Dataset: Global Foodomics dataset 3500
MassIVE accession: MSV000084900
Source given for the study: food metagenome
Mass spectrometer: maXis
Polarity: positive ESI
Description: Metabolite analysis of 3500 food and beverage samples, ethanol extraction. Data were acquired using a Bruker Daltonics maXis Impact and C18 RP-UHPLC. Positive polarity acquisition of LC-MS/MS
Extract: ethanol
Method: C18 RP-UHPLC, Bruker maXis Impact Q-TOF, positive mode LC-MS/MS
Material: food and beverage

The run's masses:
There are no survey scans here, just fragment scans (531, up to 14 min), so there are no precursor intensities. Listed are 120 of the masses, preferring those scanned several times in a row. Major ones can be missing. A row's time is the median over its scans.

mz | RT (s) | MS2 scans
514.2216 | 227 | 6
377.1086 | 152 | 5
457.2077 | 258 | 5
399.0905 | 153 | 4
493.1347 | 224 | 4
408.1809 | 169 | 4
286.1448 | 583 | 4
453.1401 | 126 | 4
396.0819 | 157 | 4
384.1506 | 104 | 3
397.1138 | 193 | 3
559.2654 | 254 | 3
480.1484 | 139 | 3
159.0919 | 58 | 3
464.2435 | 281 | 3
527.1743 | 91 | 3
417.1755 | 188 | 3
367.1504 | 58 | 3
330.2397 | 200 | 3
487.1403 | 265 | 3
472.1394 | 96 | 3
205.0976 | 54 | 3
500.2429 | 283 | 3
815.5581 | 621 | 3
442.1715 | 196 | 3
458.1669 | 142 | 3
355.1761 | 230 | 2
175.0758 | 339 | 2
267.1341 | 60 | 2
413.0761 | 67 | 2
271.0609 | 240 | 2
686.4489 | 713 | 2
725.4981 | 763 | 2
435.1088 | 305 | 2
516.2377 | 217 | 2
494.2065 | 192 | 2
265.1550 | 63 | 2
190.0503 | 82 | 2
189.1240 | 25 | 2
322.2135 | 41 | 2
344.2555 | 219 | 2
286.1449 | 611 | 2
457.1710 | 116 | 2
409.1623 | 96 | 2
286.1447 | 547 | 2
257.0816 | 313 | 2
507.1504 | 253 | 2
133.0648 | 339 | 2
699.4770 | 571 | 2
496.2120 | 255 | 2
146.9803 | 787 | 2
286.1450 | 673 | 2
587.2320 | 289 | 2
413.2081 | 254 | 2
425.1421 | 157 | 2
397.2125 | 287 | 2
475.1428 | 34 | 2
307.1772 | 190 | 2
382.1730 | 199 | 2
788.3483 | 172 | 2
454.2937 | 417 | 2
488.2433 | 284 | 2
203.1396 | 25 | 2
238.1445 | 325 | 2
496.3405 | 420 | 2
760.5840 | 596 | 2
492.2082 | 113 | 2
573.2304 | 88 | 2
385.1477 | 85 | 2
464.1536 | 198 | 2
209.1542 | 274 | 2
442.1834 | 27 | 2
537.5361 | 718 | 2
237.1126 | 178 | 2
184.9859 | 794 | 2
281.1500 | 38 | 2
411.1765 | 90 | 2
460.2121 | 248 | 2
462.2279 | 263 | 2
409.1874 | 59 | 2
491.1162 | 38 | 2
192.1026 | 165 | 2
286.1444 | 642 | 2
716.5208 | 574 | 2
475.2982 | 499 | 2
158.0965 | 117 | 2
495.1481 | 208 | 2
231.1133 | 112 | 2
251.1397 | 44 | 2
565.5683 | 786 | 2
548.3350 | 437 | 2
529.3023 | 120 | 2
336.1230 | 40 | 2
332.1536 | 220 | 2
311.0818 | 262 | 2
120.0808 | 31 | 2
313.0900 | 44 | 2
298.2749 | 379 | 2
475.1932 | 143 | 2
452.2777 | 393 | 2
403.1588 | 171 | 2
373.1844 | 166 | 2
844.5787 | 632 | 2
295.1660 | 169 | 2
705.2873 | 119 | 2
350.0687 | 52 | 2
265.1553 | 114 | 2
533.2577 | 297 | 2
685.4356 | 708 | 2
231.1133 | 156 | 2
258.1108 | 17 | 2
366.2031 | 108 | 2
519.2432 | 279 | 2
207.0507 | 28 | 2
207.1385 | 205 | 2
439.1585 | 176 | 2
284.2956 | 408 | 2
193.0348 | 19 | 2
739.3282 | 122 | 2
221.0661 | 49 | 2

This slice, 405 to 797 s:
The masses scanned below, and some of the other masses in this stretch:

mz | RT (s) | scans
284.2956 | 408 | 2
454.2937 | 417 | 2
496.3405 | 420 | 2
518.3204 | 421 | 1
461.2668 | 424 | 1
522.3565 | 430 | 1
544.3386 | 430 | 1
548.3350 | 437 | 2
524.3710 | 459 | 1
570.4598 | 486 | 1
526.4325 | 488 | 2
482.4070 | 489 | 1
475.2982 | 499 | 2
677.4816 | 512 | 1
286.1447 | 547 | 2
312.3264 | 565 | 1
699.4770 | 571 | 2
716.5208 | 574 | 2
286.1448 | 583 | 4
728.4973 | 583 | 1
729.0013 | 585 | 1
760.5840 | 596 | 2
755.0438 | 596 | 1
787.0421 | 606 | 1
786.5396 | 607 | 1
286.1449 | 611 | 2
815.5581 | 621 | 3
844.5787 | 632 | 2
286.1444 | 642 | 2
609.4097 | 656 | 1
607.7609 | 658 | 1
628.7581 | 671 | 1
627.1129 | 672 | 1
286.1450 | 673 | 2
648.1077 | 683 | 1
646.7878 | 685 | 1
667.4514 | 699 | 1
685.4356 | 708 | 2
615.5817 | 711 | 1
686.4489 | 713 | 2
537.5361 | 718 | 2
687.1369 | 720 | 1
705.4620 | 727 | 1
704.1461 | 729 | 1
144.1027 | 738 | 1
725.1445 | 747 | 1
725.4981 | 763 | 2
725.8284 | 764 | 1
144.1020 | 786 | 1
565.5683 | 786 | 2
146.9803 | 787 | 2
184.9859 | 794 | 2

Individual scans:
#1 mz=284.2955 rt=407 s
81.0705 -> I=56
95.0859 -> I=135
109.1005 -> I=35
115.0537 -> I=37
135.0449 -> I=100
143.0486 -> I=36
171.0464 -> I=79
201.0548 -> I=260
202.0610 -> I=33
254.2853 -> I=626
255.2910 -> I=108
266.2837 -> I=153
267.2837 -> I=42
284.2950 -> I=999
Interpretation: Ion formula C18H38NO+; adduct and structure open.
Peak formulas, by exact mass: m/z 81.0705 C6H9+; m/z 95.0859 C7H11+; m/z 109.1005 C8H13+; m/z 254.2853 C17H36N+ loss of CH2O; m/z 266.2837 C18H36N+ loss of H2O; m/z 284.2950 C18H38NO+ precursor

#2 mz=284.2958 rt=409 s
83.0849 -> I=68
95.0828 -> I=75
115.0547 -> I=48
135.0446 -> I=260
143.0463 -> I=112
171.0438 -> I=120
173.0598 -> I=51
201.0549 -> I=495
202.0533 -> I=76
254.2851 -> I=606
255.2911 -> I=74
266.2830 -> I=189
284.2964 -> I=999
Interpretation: Best ion formula, uncertain: C18H38NO+. Possibly formed in the source.

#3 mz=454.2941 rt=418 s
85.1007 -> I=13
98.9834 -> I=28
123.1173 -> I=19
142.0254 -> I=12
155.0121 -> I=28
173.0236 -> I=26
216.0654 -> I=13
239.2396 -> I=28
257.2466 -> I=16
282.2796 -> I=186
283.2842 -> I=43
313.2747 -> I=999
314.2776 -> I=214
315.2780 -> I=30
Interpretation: Fragments are those of a lysophosphatidylethanolamine. Mass fits LPE 16:0, C21H44NO7P, as [M+H]+.
Peak formulas, by exact mass: m/z 282.2796 C18H36NO+; m/z 313.2747 C19H37O3+

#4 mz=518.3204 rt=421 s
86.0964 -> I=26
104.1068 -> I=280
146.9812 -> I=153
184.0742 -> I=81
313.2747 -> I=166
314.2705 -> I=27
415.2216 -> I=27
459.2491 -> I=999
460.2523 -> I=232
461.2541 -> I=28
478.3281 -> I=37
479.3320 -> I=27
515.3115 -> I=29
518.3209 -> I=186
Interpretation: Level 3: C24H50NO7P | [M+Na]+ | LPC 16:0 or isomer. Class: lysophosphatidylcholine.
Peak formulas, by exact mass: m/z 86.0964 C5H12N+; m/z 104.1068 C5H14NO+; m/z 146.9812 C2H5NaO4P+; m/z 313.2747 C19H37O3+; m/z 415.2216 C19H37NaO6P+; m/z 459.2491 C21H41NaO7P+ loss of C3H9N; m/z 518.3209 C24H50NNaO7P+ precursor

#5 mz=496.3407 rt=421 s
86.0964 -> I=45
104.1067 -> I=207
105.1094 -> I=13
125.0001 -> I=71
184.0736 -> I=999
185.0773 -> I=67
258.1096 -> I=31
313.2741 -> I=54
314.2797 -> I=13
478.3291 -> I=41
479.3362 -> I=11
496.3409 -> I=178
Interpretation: Elutes with scan 4, and together they fit one molecule, C24H50NO7P, as [M+Na]+ there and [M+H]+ here. LPC 16:0, C24H50NO7P, [M+H]+; lysophosphatidylcholine by its class-specific fragments.
Peak formulas, by exact mass: m/z 86.0964 C5H12N+; m/z 104.1067 C5H14NO+; m/z 125.0001 C2H6O4P+; m/z 184.0736 C5H15NO4P+; m/z 313.2741 C19H37O3+; m/z 478.3291 C24H49NO6P+ loss of H2O; m/z 496.3409 C24H51NO7P+ precursor

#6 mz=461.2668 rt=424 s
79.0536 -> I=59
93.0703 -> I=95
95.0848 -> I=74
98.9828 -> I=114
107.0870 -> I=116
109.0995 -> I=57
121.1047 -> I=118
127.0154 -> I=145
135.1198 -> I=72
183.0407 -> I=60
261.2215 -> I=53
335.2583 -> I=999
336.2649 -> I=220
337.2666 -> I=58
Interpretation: Ion C23H42O7P+, likely [M+H]+ of C23H41O7P; structure open. Class: Glycerophospholipids.
Ranked candidates for C23H41O7P [M+H]+: 0.44 CCC=CCC=CCC=CCCCCCCCC(=O)OCC(O)COP(=O)(O)OCC; 0.04 CCC=CCC=CCC=CCCCCCCCC(=O)OC(CO)COP(=O)(O)OCC (in silico); 0.52 something else
Peak formulas, by exact mass: m/z 79.0536 C6H7+; m/z 93.0703 C7H9+; m/z 95.0848 C7H11+; m/z 127.0154 C2H8O4P+; m/z 261.2215 C18H29O+; m/z 335.2583 C21H35O3+; m/z 336.2649 C21H36O3+•

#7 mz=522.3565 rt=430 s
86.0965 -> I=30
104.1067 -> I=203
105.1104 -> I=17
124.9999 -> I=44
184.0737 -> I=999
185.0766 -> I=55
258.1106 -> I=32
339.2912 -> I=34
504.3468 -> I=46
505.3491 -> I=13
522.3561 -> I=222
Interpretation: LPC 18:1, C26H52NO7P, [M+H]+; lysophosphatidylcholine by its class-specific fragments.
Peak formulas, by exact mass: m/z 104.1067 C5H14NO+; m/z 124.9999 C2H6O4P+; m/z 184.0737 C5H15NO4P+; m/z 504.3468 C26H51NO6P+ loss of H2O; m/z 522.3561 C26H53NO7P+ precursor

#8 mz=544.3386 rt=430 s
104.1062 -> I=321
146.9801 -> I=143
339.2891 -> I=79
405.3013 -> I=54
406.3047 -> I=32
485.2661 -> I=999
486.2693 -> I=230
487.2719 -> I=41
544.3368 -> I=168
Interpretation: Elutes with scan 7, and together they fit one molecule, C26H52NO7P, as [M+H]+ there and [M+Na]+ here. So this ion is probably C26H52NNaO7P+.
Peak formulas, by exact mass: m/z 104.1062 C5H14NO+; m/z 339.2891 C21H39O3+; m/z 405.3013 C25H41O4+; m/z 485.2661 C23H43NaO7P+ loss of C3H9N; m/z 544.3368 C26H52NNaO7P+ precursor

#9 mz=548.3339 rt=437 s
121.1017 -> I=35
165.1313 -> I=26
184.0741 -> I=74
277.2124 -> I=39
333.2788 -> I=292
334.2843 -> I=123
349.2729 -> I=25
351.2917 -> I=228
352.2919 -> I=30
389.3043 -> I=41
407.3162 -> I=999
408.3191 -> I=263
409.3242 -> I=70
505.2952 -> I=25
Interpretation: Ion formula C27H51NO8P+; adduct and structure open.
Peak formulas, by exact mass: m/z 184.0741 C5H15NO4P+; m/z 333.2788 C22H37O2+; m/z 351.2917 C25H37N+•; m/z 389.3043 C25H41O3+; m/z 407.3162 C25H43O4+

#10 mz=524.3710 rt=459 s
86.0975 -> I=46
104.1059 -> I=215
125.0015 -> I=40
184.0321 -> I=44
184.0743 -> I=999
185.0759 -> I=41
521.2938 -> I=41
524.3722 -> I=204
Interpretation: Lipid: LPC 18:0 (C26H54NO7P, [M+H]+).
Peak formulas, by exact mass: m/z 184.0743 C5H15NO4P+; m/z 524.3722 C26H55NO7P+ precursor

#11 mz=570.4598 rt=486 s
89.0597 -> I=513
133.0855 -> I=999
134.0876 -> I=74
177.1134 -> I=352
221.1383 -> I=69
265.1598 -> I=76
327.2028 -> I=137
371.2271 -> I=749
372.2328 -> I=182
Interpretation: Ion C29H64NO9+, likely [M+NH4]+ of C29H60O9; structure open.
Ranked candidates for C29H60O9 [M+NH4]+: 0.26 CCCCCCCCCCCC(C)OCCOCCOCCOCCOCCOCCOCCOCCO; 0.14 CCCCCCCCCCCCCOCCOCCOCCOCCOCCOCCOCCOCCO; 0.04 CCCCCCCCCCC(CC)OCCOCCOCCOCCOCCOCCOCCOCCO (in silico); 0.03 CCCCCCC(CCCCCC)OCCOCCOCCOCCOCCOCCOCCOCCO (in silico); 0.53 something else
Peak formulas, by exact mass: m/z 89.0597 C4H9O2+; m/z 133.0855 C6H13O3+; m/z 221.1383 C10H21O5+; m/z 327.2028 C14H31O8+; m/z 371.2271 C16H35O9+

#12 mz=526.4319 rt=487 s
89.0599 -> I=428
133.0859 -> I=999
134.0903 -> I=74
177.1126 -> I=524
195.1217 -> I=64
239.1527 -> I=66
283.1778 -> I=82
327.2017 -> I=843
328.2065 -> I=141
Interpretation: Ion C27H60NO8+, likely [M+NH4]+ of C27H56O8; structure open. Class: Organooxygen compounds.
Ranked candidates for C27H56O8 [M+NH4]+: 0.19 CCCCCCCCCCCCCOCCOCCOCCOCCOCCOCCOCCO; 0.10 CCCCCCCCCCCC(C)OCCOCCOCCOCCOCCOCCOCCO (in silico); 0.71 something else
Peak formulas, by exact mass: m/z 327.2017 C14H31O8+

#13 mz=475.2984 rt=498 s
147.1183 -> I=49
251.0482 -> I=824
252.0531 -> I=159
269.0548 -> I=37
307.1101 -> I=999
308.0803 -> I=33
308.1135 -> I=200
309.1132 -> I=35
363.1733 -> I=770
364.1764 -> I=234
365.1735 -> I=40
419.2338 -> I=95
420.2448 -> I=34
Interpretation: Ion C28H44O4P+, likely [M+H]+ of C28H43O4P; structure open. Class: Organic phosphoric acids and derivatives.
Peak formulas, by exact mass: m/z 307.1101 C16H20O4P+; m/z 363.1733 C20H28O4P+; m/z 419.2338 C24H36O4P+ loss of C4H8

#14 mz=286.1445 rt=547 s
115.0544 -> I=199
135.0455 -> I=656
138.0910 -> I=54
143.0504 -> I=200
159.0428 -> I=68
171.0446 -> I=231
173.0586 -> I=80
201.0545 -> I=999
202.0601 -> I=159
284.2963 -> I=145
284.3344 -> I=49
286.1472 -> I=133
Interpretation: Piperine, C17H19NO3, [M+H]+, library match (level 2). SMILES O=C(C=CC=Cc1ccc2c(c1)OCO2)N1CCCCC1.
Peak formulas, by exact mass: m/z 115.0544 C9H7+; m/z 171.0446 C11H7O2+; m/z 201.0545 C12H9O3+ loss of C5H11N; m/z 286.1472 C17H20NO3+ precursor

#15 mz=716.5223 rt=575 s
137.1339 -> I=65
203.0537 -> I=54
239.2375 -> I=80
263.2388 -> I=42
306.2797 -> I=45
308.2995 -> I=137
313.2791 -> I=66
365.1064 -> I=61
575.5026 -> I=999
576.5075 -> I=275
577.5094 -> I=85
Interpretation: [M+H]+ of PE 34:2, C39H74NO8P (rule-based lipid annotation).
Peak formulas, by exact mass: m/z 239.2375 C16H31O+; m/z 306.2797 C20H36NO+; m/z 575.5026 C37H67O4+

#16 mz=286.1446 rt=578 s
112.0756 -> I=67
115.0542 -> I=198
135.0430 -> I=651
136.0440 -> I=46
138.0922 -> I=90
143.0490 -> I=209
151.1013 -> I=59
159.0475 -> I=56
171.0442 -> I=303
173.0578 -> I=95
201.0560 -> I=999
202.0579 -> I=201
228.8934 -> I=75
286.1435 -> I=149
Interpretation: Best ion formula, uncertain: C17H20NO3+. The call may need more than this one scan.

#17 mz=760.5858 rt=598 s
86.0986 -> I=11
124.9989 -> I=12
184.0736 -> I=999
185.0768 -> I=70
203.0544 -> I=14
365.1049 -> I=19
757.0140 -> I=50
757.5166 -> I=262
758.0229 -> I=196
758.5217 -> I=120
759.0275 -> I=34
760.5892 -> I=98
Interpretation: phosphatidylcholine; PC 34:1; C42H82NO8P; [M+H]+.
Peak formulas, by exact mass: m/z 184.0736 C5H15NO4P+; m/z 760.5892 C42H83NO8P+ precursor

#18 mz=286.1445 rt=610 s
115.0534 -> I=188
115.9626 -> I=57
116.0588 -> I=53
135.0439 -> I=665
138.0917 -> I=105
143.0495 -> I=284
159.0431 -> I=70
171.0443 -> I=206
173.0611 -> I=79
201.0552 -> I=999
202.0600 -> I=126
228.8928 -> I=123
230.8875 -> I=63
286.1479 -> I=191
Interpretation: Likely Piperine, O=C(C=CC=Cc1ccc2c(c1)OCO2)N1CCCCC1 (C17H19NO3, [M+H]+). A better scan would help confirm this.
Ranked candidates for C17H19NO3 [M+H]+: 0.81 Piperine, O=C(C=CC=Cc1ccc2c(c1)OCO2)N1CCCCC1; 0.19 something else
Peak formulas, by exact mass: m/z 115.0534 C9H7+; m/z 135.0439 C8H7O2+; m/z 138.0917 C8H12NO+; m/z 143.0495 C10H7O+; m/z 171.0443 C11H7O2+; m/z 201.0552 C12H9O3+ loss of C5H11N

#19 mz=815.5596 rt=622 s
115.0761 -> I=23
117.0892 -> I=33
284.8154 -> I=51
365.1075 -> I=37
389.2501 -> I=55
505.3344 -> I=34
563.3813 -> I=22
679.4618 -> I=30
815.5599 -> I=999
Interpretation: Best ion formula, uncertain: C48H80O8P+. This ion alone may not settle the call.

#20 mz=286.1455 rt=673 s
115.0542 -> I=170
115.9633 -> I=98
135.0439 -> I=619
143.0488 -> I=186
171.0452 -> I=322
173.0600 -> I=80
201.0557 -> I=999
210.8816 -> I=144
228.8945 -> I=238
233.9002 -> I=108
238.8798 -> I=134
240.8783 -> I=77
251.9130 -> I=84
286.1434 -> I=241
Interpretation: Ion formula C17H20NO3+; adduct and structure open. Class: Benzodioxoles.
Peak formulas, by exact mass: m/z 115.0542 C9H7+; m/z 135.0439 C8H7O2+; m/z 143.0488 C10H7O+; m/z 173.0600 C11H9O2+; m/z 201.0557 C12H9O3+ loss of C5H11N; m/z 286.1434 C17H20NO3+ precursor

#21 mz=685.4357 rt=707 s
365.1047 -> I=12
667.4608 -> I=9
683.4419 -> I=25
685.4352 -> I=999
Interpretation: Best ion formula, uncertain: C42H63NaO4P+. This ion alone may not settle the call.

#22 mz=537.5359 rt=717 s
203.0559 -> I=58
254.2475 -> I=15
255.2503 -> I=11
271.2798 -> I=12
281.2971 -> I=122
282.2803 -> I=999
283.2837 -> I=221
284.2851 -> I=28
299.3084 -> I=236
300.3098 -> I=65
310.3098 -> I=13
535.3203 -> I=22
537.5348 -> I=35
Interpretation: [M+H]+ of C34H68N2O2; a weak lead is N-[2-(hexadecanoylamino)ethyl]hexadecanamide, CCCCCCCCCCCCCCCC(=O)NCCNC(=O)CCCCCCCCCCCCCCC or something close to it. Class: Fatty Acyls. A better scan would help confirm this.
Peak formulas, by exact mass: m/z 282.2803 C18H36NO+; m/z 537.5348 C34H69N2O2+ precursor

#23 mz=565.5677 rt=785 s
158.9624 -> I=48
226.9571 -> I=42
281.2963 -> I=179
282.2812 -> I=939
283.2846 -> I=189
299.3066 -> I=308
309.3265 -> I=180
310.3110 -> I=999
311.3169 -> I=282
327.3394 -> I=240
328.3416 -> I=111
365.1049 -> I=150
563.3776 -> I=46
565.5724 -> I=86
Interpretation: Ion formula C36H73N2O2+; adduct and structure open. A better scan would help confirm this.

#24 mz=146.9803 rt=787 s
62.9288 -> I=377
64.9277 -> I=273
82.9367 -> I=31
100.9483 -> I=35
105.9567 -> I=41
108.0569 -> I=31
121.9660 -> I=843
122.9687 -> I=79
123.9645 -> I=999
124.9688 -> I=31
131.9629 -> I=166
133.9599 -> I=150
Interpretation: Likely inorganic or metal-containing ion.

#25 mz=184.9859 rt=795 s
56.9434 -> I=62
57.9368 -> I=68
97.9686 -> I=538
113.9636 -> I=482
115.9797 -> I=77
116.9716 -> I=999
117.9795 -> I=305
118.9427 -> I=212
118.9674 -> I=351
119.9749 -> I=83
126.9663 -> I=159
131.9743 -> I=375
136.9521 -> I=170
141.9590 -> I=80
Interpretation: Likely inorganic or metal-containing ion. A better scan would help confirm this.

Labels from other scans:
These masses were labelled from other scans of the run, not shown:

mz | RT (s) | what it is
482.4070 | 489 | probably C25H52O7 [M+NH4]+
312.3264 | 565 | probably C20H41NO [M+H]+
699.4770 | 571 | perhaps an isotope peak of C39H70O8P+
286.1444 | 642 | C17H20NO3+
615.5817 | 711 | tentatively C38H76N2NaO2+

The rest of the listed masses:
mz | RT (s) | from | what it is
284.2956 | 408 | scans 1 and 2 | C18H38NO+
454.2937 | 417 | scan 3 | LPE 16:0, C21H44NO7P [M+H]+
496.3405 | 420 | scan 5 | LPC 16:0, C24H50NO7P [M+H]+
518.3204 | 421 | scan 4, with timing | probably [M+Na]+ of the molecule that gives 496.3405 (LPC 16:0)
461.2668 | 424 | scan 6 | probably C23H41O7P [M+H]+
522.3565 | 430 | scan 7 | LPC 18:1, C26H52NO7P [M+H]+
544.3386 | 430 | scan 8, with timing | probably [M+Na]+ of the molecule that gives 522.3565 (LPC 18:1)
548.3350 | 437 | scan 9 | C27H51NO8P+
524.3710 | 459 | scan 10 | LPC 18:0, C26H54NO7P [M+H]+
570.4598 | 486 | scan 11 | probably C29H60O9 [M+NH4]+
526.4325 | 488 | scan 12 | probably C27H56O8 [M+NH4]+
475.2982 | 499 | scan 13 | probably C28H43O4P [M+H]+
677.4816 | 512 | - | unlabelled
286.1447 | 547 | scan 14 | putatively Piperine, C17H19NO3 [M+H]+
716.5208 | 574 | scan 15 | PE 34:2, C39H74NO8P [M+H]+
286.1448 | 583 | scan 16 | tentatively C17H20NO3+
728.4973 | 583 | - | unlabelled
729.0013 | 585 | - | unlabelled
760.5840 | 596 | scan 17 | PC 34:1, C42H82NO8P [M+H]+
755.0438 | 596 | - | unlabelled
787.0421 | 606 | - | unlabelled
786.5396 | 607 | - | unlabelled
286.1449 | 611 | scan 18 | likely Piperine, C17H19NO3 [M+H]+
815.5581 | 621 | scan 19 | tentatively C48H80O8P+
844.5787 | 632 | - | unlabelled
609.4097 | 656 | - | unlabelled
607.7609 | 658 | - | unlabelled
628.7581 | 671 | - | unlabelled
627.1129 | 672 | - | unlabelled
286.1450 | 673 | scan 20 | C17H20NO3+
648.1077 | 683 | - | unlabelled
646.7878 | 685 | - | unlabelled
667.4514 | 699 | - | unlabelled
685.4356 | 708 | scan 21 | tentatively C42H63NaO4P+
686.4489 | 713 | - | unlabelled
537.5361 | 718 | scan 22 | tentatively N-[2-(hexadecanoylamino)ethyl]hexadecanamide or an isomer, C34H68N2O2 [M+H]+, usually a lab contaminant
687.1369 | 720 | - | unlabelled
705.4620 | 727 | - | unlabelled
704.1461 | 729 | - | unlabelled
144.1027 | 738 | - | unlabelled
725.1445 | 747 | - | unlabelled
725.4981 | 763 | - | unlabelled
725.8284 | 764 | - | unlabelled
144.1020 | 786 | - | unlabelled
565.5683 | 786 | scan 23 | probably C36H73N2O2+
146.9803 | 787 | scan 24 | probably an inorganic or metal-containing ion
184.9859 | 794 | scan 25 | probably an inorganic or metal-containing ion

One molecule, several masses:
- At 420 s, 2 masses probably come from one molecule, LPC 16:0 (C24H50NO7P): 496.3405 [M+H]+ and 518.3204 [M+Na]+.
- At 430 s, 2 masses probably come from one molecule, LPC 18:1 (C26H52NO7P): 522.3565 [M+H]+ and 544.3386 [M+Na]+.